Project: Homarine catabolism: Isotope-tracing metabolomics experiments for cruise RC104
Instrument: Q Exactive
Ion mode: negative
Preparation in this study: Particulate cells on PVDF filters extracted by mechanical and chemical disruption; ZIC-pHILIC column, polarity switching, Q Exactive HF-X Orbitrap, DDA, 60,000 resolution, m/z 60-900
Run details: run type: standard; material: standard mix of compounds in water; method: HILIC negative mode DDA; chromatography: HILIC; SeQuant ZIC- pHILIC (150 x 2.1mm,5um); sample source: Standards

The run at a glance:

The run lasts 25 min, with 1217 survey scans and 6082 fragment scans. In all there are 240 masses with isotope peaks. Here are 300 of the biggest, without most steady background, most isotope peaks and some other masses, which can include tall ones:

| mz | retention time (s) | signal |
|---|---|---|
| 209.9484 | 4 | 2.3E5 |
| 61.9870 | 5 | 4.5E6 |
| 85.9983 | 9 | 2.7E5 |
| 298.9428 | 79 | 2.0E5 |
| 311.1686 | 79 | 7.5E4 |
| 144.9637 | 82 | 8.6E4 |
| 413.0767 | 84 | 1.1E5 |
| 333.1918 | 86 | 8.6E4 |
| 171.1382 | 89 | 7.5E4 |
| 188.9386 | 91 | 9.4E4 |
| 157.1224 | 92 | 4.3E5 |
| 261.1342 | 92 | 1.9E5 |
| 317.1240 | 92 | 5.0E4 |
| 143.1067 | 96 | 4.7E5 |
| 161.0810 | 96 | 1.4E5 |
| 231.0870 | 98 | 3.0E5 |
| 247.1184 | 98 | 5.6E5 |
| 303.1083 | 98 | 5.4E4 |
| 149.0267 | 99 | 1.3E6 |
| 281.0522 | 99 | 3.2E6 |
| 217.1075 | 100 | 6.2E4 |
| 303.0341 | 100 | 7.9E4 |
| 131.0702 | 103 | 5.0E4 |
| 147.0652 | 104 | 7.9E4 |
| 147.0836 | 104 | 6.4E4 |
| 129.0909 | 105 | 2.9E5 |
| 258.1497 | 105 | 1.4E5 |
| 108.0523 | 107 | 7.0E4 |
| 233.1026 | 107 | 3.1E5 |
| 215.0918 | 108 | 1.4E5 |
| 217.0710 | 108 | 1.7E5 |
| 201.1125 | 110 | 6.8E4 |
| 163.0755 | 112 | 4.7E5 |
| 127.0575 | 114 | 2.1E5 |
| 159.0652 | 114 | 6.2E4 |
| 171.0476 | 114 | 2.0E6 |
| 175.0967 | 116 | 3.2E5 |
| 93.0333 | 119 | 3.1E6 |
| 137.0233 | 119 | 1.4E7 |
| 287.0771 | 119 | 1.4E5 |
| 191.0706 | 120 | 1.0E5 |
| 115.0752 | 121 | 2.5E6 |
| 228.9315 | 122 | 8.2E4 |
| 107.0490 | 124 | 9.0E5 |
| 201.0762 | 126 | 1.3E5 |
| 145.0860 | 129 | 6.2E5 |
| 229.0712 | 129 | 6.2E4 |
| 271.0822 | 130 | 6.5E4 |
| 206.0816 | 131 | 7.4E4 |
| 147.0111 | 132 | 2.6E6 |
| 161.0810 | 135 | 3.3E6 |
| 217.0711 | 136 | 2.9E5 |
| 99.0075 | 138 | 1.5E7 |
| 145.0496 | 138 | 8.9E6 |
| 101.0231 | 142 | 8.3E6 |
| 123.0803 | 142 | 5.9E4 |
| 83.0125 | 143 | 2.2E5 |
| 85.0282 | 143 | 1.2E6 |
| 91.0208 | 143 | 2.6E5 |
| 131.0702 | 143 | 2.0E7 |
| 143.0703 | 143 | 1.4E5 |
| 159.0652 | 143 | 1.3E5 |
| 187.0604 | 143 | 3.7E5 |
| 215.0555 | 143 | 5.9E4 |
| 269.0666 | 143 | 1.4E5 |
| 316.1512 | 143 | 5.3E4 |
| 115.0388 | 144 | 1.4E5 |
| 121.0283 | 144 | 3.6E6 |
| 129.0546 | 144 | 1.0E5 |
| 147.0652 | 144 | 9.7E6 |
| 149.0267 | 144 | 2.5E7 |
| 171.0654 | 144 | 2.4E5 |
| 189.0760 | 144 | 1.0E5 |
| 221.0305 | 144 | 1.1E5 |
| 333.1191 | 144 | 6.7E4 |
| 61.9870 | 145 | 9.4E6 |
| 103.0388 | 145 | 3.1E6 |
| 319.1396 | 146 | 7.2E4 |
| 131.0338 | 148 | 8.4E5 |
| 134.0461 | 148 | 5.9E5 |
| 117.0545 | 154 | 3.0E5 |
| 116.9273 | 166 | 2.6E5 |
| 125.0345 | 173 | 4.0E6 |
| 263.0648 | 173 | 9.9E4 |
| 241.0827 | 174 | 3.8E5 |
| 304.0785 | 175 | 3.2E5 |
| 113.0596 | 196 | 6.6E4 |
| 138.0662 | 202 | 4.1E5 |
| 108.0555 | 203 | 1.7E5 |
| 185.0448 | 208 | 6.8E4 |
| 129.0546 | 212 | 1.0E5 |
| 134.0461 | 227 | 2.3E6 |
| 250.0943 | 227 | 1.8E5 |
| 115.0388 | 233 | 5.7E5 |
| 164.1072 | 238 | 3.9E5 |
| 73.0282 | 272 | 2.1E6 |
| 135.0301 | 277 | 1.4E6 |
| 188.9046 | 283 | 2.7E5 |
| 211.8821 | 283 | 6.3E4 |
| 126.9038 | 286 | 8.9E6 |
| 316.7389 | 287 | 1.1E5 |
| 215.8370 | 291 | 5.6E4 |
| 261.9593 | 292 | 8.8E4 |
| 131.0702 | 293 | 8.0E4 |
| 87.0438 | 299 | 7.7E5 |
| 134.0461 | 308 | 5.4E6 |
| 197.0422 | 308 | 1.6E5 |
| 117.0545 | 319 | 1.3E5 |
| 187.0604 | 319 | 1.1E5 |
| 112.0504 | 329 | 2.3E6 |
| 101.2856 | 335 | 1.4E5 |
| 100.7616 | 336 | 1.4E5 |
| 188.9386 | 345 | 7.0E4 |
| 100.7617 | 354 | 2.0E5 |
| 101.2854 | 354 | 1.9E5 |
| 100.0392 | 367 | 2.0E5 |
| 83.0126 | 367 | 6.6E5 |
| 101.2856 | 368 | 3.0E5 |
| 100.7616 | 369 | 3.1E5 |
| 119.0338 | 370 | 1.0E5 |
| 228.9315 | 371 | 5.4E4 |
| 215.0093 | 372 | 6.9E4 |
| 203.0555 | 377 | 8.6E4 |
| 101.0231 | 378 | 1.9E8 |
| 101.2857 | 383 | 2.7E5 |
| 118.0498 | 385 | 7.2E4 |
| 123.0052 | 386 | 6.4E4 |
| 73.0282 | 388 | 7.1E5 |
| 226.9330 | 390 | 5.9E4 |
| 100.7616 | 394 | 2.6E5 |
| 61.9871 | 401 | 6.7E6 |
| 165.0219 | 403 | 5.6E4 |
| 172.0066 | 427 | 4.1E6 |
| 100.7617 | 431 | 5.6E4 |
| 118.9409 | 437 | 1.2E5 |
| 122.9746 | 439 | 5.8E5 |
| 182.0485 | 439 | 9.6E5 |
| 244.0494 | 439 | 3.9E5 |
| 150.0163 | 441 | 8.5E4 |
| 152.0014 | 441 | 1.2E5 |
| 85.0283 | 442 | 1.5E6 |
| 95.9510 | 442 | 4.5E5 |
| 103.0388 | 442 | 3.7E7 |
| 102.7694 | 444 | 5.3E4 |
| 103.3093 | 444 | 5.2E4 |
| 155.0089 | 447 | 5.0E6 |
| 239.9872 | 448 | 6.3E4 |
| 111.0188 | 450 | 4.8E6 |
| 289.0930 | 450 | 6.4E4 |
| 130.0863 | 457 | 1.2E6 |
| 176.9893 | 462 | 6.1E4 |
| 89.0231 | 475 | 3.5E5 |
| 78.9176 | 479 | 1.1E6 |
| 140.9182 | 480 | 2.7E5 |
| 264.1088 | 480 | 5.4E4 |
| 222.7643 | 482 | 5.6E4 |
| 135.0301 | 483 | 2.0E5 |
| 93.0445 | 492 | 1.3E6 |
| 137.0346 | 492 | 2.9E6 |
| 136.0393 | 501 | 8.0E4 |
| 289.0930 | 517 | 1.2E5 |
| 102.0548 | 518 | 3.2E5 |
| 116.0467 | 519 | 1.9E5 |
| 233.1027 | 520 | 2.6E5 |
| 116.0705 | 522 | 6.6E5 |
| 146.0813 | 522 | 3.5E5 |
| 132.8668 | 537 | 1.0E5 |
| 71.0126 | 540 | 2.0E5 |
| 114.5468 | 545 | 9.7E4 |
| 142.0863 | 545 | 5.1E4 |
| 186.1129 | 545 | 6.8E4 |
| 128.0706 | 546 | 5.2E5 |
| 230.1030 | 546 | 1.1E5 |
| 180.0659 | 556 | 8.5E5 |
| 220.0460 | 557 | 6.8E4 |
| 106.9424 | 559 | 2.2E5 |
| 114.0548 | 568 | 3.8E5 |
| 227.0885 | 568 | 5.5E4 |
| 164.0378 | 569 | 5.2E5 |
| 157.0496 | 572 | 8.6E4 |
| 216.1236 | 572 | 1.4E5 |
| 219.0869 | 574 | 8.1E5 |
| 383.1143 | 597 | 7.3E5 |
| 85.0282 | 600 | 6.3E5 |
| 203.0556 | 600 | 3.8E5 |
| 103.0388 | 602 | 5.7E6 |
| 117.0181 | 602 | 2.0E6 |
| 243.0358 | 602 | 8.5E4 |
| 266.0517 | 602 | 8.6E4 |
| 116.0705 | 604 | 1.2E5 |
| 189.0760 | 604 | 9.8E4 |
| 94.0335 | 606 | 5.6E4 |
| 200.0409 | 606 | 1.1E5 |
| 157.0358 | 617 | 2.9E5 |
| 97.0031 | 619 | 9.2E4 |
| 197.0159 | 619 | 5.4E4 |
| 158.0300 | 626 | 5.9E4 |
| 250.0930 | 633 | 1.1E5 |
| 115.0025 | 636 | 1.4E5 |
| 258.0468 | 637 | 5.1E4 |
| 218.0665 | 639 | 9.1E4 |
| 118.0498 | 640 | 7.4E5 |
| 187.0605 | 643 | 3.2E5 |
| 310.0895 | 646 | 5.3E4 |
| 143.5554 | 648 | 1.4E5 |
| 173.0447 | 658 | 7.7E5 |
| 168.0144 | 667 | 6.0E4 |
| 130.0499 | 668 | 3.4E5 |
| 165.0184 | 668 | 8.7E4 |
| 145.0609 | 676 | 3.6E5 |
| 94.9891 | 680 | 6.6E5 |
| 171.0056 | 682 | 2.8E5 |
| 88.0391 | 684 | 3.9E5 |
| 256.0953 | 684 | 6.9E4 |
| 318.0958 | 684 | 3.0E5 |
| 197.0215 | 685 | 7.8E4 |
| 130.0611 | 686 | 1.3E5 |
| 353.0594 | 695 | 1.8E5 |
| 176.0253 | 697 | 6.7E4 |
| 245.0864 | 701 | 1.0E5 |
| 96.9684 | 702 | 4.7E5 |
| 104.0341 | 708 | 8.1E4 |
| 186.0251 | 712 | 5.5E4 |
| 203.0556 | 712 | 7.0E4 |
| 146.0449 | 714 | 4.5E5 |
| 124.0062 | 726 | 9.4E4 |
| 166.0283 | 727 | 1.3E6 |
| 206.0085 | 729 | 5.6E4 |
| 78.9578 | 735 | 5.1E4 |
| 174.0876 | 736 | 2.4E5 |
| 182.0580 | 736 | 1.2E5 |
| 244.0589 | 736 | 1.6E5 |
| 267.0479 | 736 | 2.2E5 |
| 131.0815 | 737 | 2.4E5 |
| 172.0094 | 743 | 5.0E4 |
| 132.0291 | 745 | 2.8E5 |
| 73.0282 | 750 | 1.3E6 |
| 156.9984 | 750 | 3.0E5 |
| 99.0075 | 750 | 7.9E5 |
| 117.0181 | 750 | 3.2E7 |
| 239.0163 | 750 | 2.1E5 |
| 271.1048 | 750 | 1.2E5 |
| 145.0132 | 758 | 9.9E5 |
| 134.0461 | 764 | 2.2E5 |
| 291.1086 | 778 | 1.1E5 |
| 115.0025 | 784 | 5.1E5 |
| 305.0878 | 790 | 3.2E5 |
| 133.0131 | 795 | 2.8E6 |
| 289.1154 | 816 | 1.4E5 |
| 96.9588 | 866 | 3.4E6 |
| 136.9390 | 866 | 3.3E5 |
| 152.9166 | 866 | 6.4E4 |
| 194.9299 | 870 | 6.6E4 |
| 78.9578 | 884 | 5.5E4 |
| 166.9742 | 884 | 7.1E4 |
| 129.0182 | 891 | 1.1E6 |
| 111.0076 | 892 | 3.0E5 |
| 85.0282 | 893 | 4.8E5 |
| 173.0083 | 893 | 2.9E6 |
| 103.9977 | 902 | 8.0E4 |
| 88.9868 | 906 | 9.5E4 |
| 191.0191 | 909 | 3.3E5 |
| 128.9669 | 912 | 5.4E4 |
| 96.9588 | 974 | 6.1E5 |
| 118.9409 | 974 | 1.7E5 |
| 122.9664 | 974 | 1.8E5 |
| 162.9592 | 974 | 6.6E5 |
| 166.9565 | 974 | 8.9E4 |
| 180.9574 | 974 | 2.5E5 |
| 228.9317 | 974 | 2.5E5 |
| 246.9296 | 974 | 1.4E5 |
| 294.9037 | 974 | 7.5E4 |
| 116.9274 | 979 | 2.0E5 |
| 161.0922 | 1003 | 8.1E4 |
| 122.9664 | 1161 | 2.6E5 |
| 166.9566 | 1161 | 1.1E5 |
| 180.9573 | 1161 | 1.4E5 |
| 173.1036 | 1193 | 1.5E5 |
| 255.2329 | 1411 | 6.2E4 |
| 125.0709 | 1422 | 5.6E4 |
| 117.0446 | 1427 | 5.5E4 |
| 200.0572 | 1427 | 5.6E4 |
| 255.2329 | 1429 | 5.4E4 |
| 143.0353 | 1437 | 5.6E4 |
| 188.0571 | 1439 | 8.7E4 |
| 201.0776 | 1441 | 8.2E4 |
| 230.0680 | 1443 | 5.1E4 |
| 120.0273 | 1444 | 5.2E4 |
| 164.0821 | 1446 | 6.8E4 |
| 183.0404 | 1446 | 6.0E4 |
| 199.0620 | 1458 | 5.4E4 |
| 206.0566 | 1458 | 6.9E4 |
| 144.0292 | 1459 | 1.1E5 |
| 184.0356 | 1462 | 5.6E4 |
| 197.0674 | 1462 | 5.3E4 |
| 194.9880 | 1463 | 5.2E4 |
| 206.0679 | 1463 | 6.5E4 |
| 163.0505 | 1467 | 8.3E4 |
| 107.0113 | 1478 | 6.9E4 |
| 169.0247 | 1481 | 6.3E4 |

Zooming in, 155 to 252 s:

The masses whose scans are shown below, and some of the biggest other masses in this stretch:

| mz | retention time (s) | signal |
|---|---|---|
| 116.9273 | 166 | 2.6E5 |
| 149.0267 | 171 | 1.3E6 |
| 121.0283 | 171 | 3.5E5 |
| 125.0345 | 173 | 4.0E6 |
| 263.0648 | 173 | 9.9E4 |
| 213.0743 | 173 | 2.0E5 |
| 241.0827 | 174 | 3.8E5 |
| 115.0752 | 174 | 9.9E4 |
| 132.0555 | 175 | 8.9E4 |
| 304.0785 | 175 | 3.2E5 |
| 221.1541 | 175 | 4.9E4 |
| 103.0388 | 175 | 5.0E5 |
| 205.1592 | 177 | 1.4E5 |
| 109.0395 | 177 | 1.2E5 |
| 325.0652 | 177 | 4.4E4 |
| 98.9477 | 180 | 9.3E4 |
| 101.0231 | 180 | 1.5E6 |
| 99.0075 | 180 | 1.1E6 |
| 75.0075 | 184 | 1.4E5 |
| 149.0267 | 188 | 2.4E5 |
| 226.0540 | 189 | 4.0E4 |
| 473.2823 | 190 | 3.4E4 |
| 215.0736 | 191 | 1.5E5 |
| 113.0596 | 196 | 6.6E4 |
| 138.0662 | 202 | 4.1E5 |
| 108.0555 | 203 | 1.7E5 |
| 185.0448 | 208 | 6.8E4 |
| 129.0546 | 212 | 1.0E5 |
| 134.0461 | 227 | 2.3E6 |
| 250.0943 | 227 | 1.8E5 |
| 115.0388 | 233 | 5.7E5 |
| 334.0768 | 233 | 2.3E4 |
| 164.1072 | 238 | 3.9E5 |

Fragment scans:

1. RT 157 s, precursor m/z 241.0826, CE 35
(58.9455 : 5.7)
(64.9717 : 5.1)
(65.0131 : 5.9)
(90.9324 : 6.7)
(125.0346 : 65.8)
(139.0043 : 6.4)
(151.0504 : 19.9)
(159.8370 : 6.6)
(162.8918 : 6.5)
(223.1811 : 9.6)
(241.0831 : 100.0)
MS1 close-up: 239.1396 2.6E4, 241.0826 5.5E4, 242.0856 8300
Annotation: Likely formula C10H14N2O5 ([M-H]-, ion C10H13N2O5-). This scan alone may not settle the call. Estimated probability 0.91.
Ranked candidates for C10H14N2O5 [M-H]-:
  Thymidine, Cc1cn(C2CC(O)C(CO)O2)c(=O)[nH]c1=O (0.37)
  5-Methyl-3-deoxyuridine, Cc1cn(C2OC(CO)CC2O)c(=O)[nH]c1=O (0.12)
  CC(=O)c1cn(C2CC(O)C(CO)O2)c(=O)[nH]1 (0.05)
  Cc1cn(C2OC(CO)C2CO)c(=O)[nH]c1=O (0.05)
  COC1OC(n2cc(C)c(=O)[nH]c2=O)CC1O (0.03)
  none of these (0.38)

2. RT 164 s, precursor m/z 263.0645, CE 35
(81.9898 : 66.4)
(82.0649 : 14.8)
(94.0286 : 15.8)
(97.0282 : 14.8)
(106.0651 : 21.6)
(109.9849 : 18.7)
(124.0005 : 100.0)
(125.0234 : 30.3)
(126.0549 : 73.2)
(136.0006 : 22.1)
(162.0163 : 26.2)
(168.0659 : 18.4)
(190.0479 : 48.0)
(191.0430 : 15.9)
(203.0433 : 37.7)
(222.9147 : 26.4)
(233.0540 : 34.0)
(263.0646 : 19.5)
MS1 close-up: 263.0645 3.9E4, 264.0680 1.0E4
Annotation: Appears at about the same time as scan 1, and together they fit one molecule, C10H14N2O5, as [M-H]- there and [M+Na-2H]- here. So this ion is probably C10H12N2NaO5-.

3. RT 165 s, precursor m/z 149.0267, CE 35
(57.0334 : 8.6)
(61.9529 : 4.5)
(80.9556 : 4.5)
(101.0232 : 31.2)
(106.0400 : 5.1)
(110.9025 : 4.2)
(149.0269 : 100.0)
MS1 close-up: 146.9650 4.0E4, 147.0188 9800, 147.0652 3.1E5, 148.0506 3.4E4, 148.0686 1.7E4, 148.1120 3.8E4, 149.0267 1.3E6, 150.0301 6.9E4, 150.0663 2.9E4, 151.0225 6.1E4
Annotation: Neutral losses: CH4S to 101.0232. Likely formula C5H10O3S ([M-H]-, ion C5H9O3S-). This scan alone may not settle the call. Estimated probability 0.80.
Ranked candidates for C5H10O3S [M-H]-:
  2-hydroxy-4-(methylthio)butanoate, CSCCC(O)C(=O)O (0.35)
  none of these (0.65)

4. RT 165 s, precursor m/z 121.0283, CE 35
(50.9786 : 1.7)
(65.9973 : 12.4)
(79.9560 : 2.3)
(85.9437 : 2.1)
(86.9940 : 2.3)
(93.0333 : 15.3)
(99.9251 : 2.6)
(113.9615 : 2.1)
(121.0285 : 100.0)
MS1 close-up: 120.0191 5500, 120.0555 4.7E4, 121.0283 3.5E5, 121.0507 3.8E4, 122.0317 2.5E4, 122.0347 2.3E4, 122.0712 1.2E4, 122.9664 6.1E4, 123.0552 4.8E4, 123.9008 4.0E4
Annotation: Neutral losses: CO to 93.0333. Best ion formula, uncertain: C7H5O2-. Possibly formed in the source.

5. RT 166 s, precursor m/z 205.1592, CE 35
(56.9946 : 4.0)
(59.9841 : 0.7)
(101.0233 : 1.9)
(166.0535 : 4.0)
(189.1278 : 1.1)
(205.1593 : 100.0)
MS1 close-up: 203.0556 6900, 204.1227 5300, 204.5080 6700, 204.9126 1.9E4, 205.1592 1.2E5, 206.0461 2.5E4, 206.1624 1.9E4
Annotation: Best ion formula, uncertain: C14H21O-. Possibly formed in the source.

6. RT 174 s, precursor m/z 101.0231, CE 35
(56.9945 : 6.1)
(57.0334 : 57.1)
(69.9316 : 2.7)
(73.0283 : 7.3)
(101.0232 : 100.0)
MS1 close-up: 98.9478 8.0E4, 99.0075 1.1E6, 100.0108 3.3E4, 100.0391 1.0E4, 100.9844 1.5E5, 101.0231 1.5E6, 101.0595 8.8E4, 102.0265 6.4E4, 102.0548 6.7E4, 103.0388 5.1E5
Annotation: Assigned product ions: 73.0283 C3H5O2-, 57.0334 C3H5O-. The ion is C4H5O3-. Estimated probability 0.92.

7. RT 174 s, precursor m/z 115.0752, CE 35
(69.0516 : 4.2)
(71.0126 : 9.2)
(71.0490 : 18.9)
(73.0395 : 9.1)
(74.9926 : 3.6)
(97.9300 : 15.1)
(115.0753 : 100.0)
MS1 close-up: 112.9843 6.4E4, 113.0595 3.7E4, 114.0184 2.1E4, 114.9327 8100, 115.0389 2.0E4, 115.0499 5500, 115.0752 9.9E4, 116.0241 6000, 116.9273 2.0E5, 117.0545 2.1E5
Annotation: Fragments with one fitting formula: 73.0395 C2H5N2O-, 71.0126 C3H3O2-.

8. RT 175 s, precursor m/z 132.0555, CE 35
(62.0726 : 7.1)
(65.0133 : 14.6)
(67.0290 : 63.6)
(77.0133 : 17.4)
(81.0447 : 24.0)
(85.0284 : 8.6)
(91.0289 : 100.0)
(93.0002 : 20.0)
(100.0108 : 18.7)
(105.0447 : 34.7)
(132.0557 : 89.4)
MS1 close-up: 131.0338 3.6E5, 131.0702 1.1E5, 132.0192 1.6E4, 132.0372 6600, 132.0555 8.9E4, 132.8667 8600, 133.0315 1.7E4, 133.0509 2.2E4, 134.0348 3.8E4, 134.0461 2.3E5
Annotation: Neutral losses: HCN to 105.0447. Tentative formulas, best first: C7H6N3- 0.80. Top candidate: [M-H]- of C7H7N3. Assuming C7H6N3-: assigned ions: 105.0447 C6H5N2-, 91.0289 C5H3N2-, 77.0133 C4HN2-, 67.0290 C3H3N2-, 65.0133 C3HN2-.

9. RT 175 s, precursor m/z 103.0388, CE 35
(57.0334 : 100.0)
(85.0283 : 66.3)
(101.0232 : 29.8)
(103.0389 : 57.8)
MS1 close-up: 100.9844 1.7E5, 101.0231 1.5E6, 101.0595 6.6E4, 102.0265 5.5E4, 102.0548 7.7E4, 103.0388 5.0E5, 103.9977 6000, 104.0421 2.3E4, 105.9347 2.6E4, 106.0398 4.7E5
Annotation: Assigned product ions: 85.0283 C4H5O2-, 57.0334 C3H5O-. The ion is C4H7O3-. Estimated probability 0.92.

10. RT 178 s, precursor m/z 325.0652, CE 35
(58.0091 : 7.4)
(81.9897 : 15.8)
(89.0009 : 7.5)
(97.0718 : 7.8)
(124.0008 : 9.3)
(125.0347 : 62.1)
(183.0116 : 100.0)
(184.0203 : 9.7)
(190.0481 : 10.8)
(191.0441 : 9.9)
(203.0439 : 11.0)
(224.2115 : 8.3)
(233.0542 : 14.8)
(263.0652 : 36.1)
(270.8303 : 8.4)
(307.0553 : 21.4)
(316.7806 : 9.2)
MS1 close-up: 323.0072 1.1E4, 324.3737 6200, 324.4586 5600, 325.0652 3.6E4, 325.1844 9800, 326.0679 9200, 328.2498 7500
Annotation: Tentative formulas, best first: C13H13N2O8- 0.38.

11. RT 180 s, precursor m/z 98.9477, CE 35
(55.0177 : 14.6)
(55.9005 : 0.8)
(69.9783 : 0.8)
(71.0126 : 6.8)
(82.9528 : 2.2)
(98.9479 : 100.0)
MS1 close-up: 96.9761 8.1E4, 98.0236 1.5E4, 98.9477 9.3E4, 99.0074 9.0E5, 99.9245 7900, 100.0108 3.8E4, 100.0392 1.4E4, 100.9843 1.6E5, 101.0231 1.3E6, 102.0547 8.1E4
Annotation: Unassigned. The spectrum may be mixed.

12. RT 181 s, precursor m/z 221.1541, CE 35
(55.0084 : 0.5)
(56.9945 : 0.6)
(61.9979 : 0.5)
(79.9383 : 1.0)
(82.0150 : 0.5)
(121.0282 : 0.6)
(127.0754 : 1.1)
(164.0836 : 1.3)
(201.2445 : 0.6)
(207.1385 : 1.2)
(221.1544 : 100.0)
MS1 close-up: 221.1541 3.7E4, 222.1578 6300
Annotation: Peaks explained: 207.1385 C13H19O2-, 127.0754 C7H11O2-, 121.0282 C7H5O2-. Best ion formula, uncertain: C14H21O2-. Estimated probability 0.65.

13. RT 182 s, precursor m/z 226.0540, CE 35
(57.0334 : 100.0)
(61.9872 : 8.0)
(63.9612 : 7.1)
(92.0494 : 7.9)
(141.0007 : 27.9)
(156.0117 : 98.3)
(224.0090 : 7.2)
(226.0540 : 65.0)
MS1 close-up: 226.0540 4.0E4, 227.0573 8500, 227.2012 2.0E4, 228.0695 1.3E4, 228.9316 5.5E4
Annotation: Assigned ions: 156.0117 C6H6NO2S-, 57.0334 C3H5O-. [M-H]- of C10H13NO3S; best candidate, uncertain: N-(3-oxobutyl)benzenesulfonamide, CC(=O)CCNS(=O)(=O)c1ccccc1. Estimated probability 0.54. Class: Benzene and substituted derivatives.
Ranked candidates for C10H13NO3S [M-H]-:
  N-(3-oxobutyl)benzenesulfonamide, CC(=O)CCNS(=O)(=O)c1ccccc1 (0.54)
  CC(C=O)CNS(=O)(=O)c1ccccc1 (in silico) (0.03)
  none of these (0.43)

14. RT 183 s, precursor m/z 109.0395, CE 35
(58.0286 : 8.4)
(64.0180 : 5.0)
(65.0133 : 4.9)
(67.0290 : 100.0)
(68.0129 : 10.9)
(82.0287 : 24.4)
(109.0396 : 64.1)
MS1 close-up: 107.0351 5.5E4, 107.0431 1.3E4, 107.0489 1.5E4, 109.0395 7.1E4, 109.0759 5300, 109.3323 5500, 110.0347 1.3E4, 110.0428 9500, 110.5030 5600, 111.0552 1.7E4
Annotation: Neutral losses: HCN to 82.0287, C2H2O to 67.0290. Fragments with one fitting formula: 68.0129 C3H2NO-, 67.0290 C3H3N2-.

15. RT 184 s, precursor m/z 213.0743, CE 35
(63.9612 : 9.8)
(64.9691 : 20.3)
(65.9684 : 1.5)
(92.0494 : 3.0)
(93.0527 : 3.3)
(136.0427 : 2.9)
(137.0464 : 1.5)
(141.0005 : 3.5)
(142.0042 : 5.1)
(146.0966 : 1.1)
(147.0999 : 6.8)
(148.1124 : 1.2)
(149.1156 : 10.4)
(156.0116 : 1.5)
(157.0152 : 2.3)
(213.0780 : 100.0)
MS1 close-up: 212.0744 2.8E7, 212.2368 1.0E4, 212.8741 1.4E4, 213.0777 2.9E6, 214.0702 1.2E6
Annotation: Fragments with one fitting formula: 146.0966 C10H12N-. The spectrum may be mixed.

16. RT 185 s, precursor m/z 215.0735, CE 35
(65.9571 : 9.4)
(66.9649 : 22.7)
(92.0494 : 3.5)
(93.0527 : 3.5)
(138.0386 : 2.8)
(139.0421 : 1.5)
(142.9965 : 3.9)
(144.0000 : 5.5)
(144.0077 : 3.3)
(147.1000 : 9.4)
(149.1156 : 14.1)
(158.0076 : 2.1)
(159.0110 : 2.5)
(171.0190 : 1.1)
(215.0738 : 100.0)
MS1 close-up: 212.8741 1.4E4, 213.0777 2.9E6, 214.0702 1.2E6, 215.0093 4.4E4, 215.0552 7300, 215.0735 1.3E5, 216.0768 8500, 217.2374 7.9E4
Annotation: Neutral losses: C4H8 to 159.0110.

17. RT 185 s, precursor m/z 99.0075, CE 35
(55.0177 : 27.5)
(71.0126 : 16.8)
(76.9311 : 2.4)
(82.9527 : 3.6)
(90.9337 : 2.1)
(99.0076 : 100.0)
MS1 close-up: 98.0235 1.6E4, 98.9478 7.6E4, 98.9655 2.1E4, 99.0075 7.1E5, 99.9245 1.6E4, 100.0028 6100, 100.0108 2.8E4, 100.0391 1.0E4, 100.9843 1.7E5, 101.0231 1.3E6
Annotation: Neutral losses: CO to 71.0126, CO2 to 55.0177. Fragments: 71.0126 C3H3O2-, 55.0177 C3H3O-. Likely formula C4H4O3 ([M-H]-, ion C4H3O3-). Estimated probability 0.87.
Ranked candidates for C4H4O3 [M-H]-:
  Succinic anhydride, O=C1CCC(=O)O1 (0.30)
  3-acetyloxiran-2-one, CC(=O)C1OC1=O (0.03)
  none of these (0.67)

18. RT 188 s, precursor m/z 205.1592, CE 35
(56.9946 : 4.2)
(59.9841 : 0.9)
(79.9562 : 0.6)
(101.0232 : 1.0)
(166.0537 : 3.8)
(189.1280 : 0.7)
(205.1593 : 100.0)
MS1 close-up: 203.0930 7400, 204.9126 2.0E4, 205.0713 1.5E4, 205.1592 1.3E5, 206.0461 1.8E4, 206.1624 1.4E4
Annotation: Best ion formula, uncertain: C14H21O-. Possibly formed in the source.

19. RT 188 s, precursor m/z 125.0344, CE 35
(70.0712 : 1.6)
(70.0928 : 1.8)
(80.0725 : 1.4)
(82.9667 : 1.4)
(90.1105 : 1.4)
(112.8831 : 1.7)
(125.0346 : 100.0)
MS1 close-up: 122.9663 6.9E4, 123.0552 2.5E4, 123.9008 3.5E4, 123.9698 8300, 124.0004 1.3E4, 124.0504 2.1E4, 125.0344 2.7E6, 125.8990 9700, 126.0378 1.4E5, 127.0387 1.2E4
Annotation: The ion is C5H5N2O2-. Possibly formed in the source.

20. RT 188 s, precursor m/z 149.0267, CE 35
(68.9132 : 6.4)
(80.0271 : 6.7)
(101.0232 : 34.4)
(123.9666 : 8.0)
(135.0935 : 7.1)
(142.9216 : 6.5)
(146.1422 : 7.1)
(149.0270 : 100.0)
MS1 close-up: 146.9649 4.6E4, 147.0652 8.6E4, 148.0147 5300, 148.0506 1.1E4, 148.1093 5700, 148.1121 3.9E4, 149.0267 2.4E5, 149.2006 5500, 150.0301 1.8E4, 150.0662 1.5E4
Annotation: Neutral losses: CH4S to 101.0232. Fragments with one fitting formula: 101.0232 C4H5O3-. Tentative formulas, best first: C5H9O3S- 0.46.

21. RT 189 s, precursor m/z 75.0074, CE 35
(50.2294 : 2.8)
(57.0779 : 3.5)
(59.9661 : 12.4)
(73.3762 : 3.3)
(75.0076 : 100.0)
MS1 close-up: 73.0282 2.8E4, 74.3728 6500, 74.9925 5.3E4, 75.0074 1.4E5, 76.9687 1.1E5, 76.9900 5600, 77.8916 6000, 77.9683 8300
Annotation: Reads as inorganic or metal-containing ion. Estimated probability 0.80.

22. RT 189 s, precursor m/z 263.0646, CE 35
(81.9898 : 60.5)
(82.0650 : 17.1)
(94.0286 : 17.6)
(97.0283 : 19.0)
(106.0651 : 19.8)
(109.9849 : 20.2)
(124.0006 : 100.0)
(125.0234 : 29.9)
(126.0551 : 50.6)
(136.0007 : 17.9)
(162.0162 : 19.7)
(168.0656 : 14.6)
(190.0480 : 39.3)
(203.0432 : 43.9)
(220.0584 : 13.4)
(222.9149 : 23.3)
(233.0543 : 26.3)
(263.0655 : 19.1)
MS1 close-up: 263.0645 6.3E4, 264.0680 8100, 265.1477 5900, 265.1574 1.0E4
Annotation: This mass peaks at the same time as that of scan 1, and the two masses fit one molecule, C10H14N2O5, as [M-H]- there and [M+Na-2H]- here. That would make the ion C10H12N2NaO5-.

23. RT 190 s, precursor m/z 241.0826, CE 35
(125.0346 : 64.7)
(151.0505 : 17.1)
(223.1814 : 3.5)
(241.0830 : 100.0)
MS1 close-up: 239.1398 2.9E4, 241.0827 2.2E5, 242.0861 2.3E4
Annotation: Peaks explained: 151.0505 C7H7N2O2-, 125.0346 C5H5N2O2-. Likely formula C10H14N2O5 ([M-H]-, ion C10H13N2O5-). Estimated probability 0.81.
Ranked candidates for C10H14N2O5 [M-H]-:
  Thymidine, Cc1cn(C2CC(O)C(CO)O2)c(=O)[nH]c1=O (0.14)
  Cn1c(=O)[nH]cc(C2CC(O)C(CO)O2)c1=O (0.13)
  5-Methyl-3-deoxyuridine, Cc1cn(C2OC(CO)CC2O)c(=O)[nH]c1=O (0.03)
  none of these (0.70)

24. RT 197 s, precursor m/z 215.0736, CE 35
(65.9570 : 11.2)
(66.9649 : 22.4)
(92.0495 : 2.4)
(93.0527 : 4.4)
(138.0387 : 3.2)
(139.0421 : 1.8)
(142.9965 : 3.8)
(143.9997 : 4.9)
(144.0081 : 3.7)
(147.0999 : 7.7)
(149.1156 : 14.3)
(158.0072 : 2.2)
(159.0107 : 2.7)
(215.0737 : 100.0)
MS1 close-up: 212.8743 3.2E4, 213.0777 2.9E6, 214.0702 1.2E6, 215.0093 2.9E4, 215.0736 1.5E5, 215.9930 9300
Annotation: Neutral losses: C4H8 to 159.0107.

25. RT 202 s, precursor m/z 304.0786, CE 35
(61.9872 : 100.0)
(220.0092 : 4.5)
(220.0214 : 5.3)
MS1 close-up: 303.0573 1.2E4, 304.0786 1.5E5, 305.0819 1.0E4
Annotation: This mass peaks at the same time as that of scan 1, and together they fit one molecule, C10H14N2O5, as [M-H]- there and [M+NO3]- here. From this scan alone: Tentative formulas, best first: C10H14N3O8- 0.83.

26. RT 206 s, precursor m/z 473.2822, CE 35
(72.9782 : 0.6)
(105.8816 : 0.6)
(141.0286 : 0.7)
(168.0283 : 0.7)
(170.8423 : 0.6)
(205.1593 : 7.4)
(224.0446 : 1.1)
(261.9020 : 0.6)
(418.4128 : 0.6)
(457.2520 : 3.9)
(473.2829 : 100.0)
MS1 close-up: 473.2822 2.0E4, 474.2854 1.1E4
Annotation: Best ion formula, uncertain: C28H42O4P-. This scan alone may not settle the call. Estimated probability 0.72.
Ranked candidates for C28H43O4P [M-H]-:
  CC(C)(C)CC(C)(C)c1ccc(OP(=O)(O)Oc2ccc(C(C)(C)CC(C)(C)C)cc2)cc1 (0.22)
  bis(2,3-dibutylphenyl) hydrogen phosphate, CCCCc1cccc(OP(=O)(O)Oc2cccc(CCCC)c2CCCC)c1CCCC (0.04)
  bis(4-octylphenyl) hydrogen phosphate, CCCCCCCCc1ccc(OP(=O)(O)Oc2ccc(CCCCCCCC)cc2)cc1 (0.04)
  bis(2,4-ditert-butylphenyl) hydrogen phosphate, CC(C)(C)c1ccc(OP(=O)(O)Oc2ccc(C(C)(C)C)cc2C(C)(C)C)c(C(C)(C)C)c1 (0.03)
  none of these (0.67)

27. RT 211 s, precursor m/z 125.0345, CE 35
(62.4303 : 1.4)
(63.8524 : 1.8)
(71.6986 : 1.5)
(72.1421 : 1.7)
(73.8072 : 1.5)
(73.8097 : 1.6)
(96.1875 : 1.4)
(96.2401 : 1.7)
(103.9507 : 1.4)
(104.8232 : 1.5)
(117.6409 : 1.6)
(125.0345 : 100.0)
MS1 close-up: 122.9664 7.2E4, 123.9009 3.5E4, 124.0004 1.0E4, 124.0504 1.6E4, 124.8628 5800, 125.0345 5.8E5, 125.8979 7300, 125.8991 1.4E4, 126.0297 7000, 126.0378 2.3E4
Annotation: Best ion formula, uncertain: C5H5N2O2-. Possibly formed in the source.

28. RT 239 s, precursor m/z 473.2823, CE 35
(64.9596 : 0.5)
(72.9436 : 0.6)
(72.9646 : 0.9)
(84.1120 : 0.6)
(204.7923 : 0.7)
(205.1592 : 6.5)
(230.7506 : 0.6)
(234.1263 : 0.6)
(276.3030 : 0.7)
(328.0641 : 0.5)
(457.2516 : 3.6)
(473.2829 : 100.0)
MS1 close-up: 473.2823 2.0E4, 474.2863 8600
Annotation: Best ion formula, uncertain: C28H42O4P-. This scan alone may not settle the call. Estimated probability 0.69.
Ranked candidates for C28H43O4P [M-H]-:
  CC(C)(C)CC(C)(C)c1ccc(OP(=O)(O)Oc2ccc(C(C)(C)CC(C)(C)C)cc2)cc1 (0.26)
  bis(3,5-ditert-butyl-4-hydroxyphenyl)phosphinic acid, CC(C)(C)c1cc(P(=O)(O)c2cc(C(C)(C)C)c(O)c(C(C)(C)C)c2)cc(C(C)(C)C)c1O (0.03)
  none of these (0.71)

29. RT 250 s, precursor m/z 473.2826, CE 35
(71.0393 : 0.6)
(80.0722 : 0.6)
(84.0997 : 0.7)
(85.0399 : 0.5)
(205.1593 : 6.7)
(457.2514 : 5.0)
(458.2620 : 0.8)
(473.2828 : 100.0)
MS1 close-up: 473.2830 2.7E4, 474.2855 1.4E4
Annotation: Likely formula C28H43O4P ([M-H]-, ion C28H42O4P-). This scan alone may not settle the call. Estimated probability 0.92.
Ranked candidates for C28H43O4P [M-H]-:
  bis(2,4-ditert-butylphenyl) hydrogen phosphate, CC(C)(C)c1ccc(OP(=O)(O)Oc2ccc(C(C)(C)C)cc2C(C)(C)C)c(C(C)(C)C)c1 (0.39)
  bis(3,5-ditert-butyl-4-hydroxyphenyl)phosphinic acid, CC(C)(C)c1cc(P(=O)(O)c2cc(C(C)(C)C)c(O)c(C(C)(C)C)c2)cc(C(C)(C)C)c1O (0.10)
  bis(3,5-ditert-butylphenyl) hydrogen phosphate, CC(C)(C)c1cc(OP(=O)(O)Oc2cc(C(C)(C)C)cc(C(C)(C)C)c2)cc(C(C)(C)C)c1 (0.04)
  none of these (0.47)

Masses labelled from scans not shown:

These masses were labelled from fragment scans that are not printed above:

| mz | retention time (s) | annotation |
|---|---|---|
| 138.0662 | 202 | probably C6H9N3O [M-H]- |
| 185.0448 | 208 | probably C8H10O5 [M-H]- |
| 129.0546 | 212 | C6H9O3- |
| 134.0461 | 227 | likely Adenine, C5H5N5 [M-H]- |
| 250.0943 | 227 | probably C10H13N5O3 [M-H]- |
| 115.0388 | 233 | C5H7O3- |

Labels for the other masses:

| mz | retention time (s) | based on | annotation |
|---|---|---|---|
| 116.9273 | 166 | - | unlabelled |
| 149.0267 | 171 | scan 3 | probably C5H10O3S [M-H]- |
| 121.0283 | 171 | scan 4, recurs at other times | tentatively C7H5O2- (perhaps background, or a peak's tail) |
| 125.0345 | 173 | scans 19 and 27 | probably C5H5N2O2- |
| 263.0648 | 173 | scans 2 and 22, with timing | probably [M+Na-2H]- of the molecule that gives 241.0827 (C10H14N2O5) |
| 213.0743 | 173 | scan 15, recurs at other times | unlabelled (perhaps background, or a peak's tail) |
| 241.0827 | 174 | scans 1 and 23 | probably C10H14N2O5 [M-H]- |
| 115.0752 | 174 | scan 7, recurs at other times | unlabelled (perhaps background, or a peak's tail) |
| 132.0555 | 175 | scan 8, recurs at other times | unlabelled (perhaps background, or a peak's tail) |
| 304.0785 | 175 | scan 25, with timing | probably [M+NO3]- of the molecule that gives 241.0827 (C10H14N2O5) |
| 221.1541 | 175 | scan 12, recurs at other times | tentatively C14H21O2- (perhaps background, or a peak's tail) |
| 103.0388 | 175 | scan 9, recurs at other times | C4H7O3- (perhaps background, or a peak's tail) |
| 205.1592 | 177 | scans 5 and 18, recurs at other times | tentatively C14H21O- (perhaps background, or a peak's tail) |
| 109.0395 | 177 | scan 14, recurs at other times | unlabelled (perhaps background, or a peak's tail) |
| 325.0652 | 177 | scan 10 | unlabelled |
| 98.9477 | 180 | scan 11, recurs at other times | unlabelled (perhaps background, or a peak's tail) |
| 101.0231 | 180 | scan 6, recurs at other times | C4H5O3- (perhaps background, or a peak's tail) |
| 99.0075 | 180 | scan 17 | probably C4H4O3 [M-H]- |
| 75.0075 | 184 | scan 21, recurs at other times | probably an inorganic or metal-containing ion (perhaps background, or a peak's tail) |
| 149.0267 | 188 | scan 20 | unlabelled |
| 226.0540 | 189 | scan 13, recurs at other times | tentatively N-(3-oxobutyl)benzenesulfonamide, C10H13NO3S [M-H]- (perhaps background, or a peak's tail) |
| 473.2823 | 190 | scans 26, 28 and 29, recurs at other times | probably C28H43O4P [M-H]- (perhaps background, or a peak's tail) |
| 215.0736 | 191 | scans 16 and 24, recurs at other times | unlabelled (perhaps background, or a peak's tail) |
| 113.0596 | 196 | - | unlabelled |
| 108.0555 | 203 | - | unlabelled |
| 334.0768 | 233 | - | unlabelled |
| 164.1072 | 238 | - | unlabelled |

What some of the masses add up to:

- At 174 s, 3 masses probably come from one molecule, C10H14N2O5: 241.0827 [M-H]-, 304.0785 [M+NO3]- and 263.0648 [M+Na-2H]-.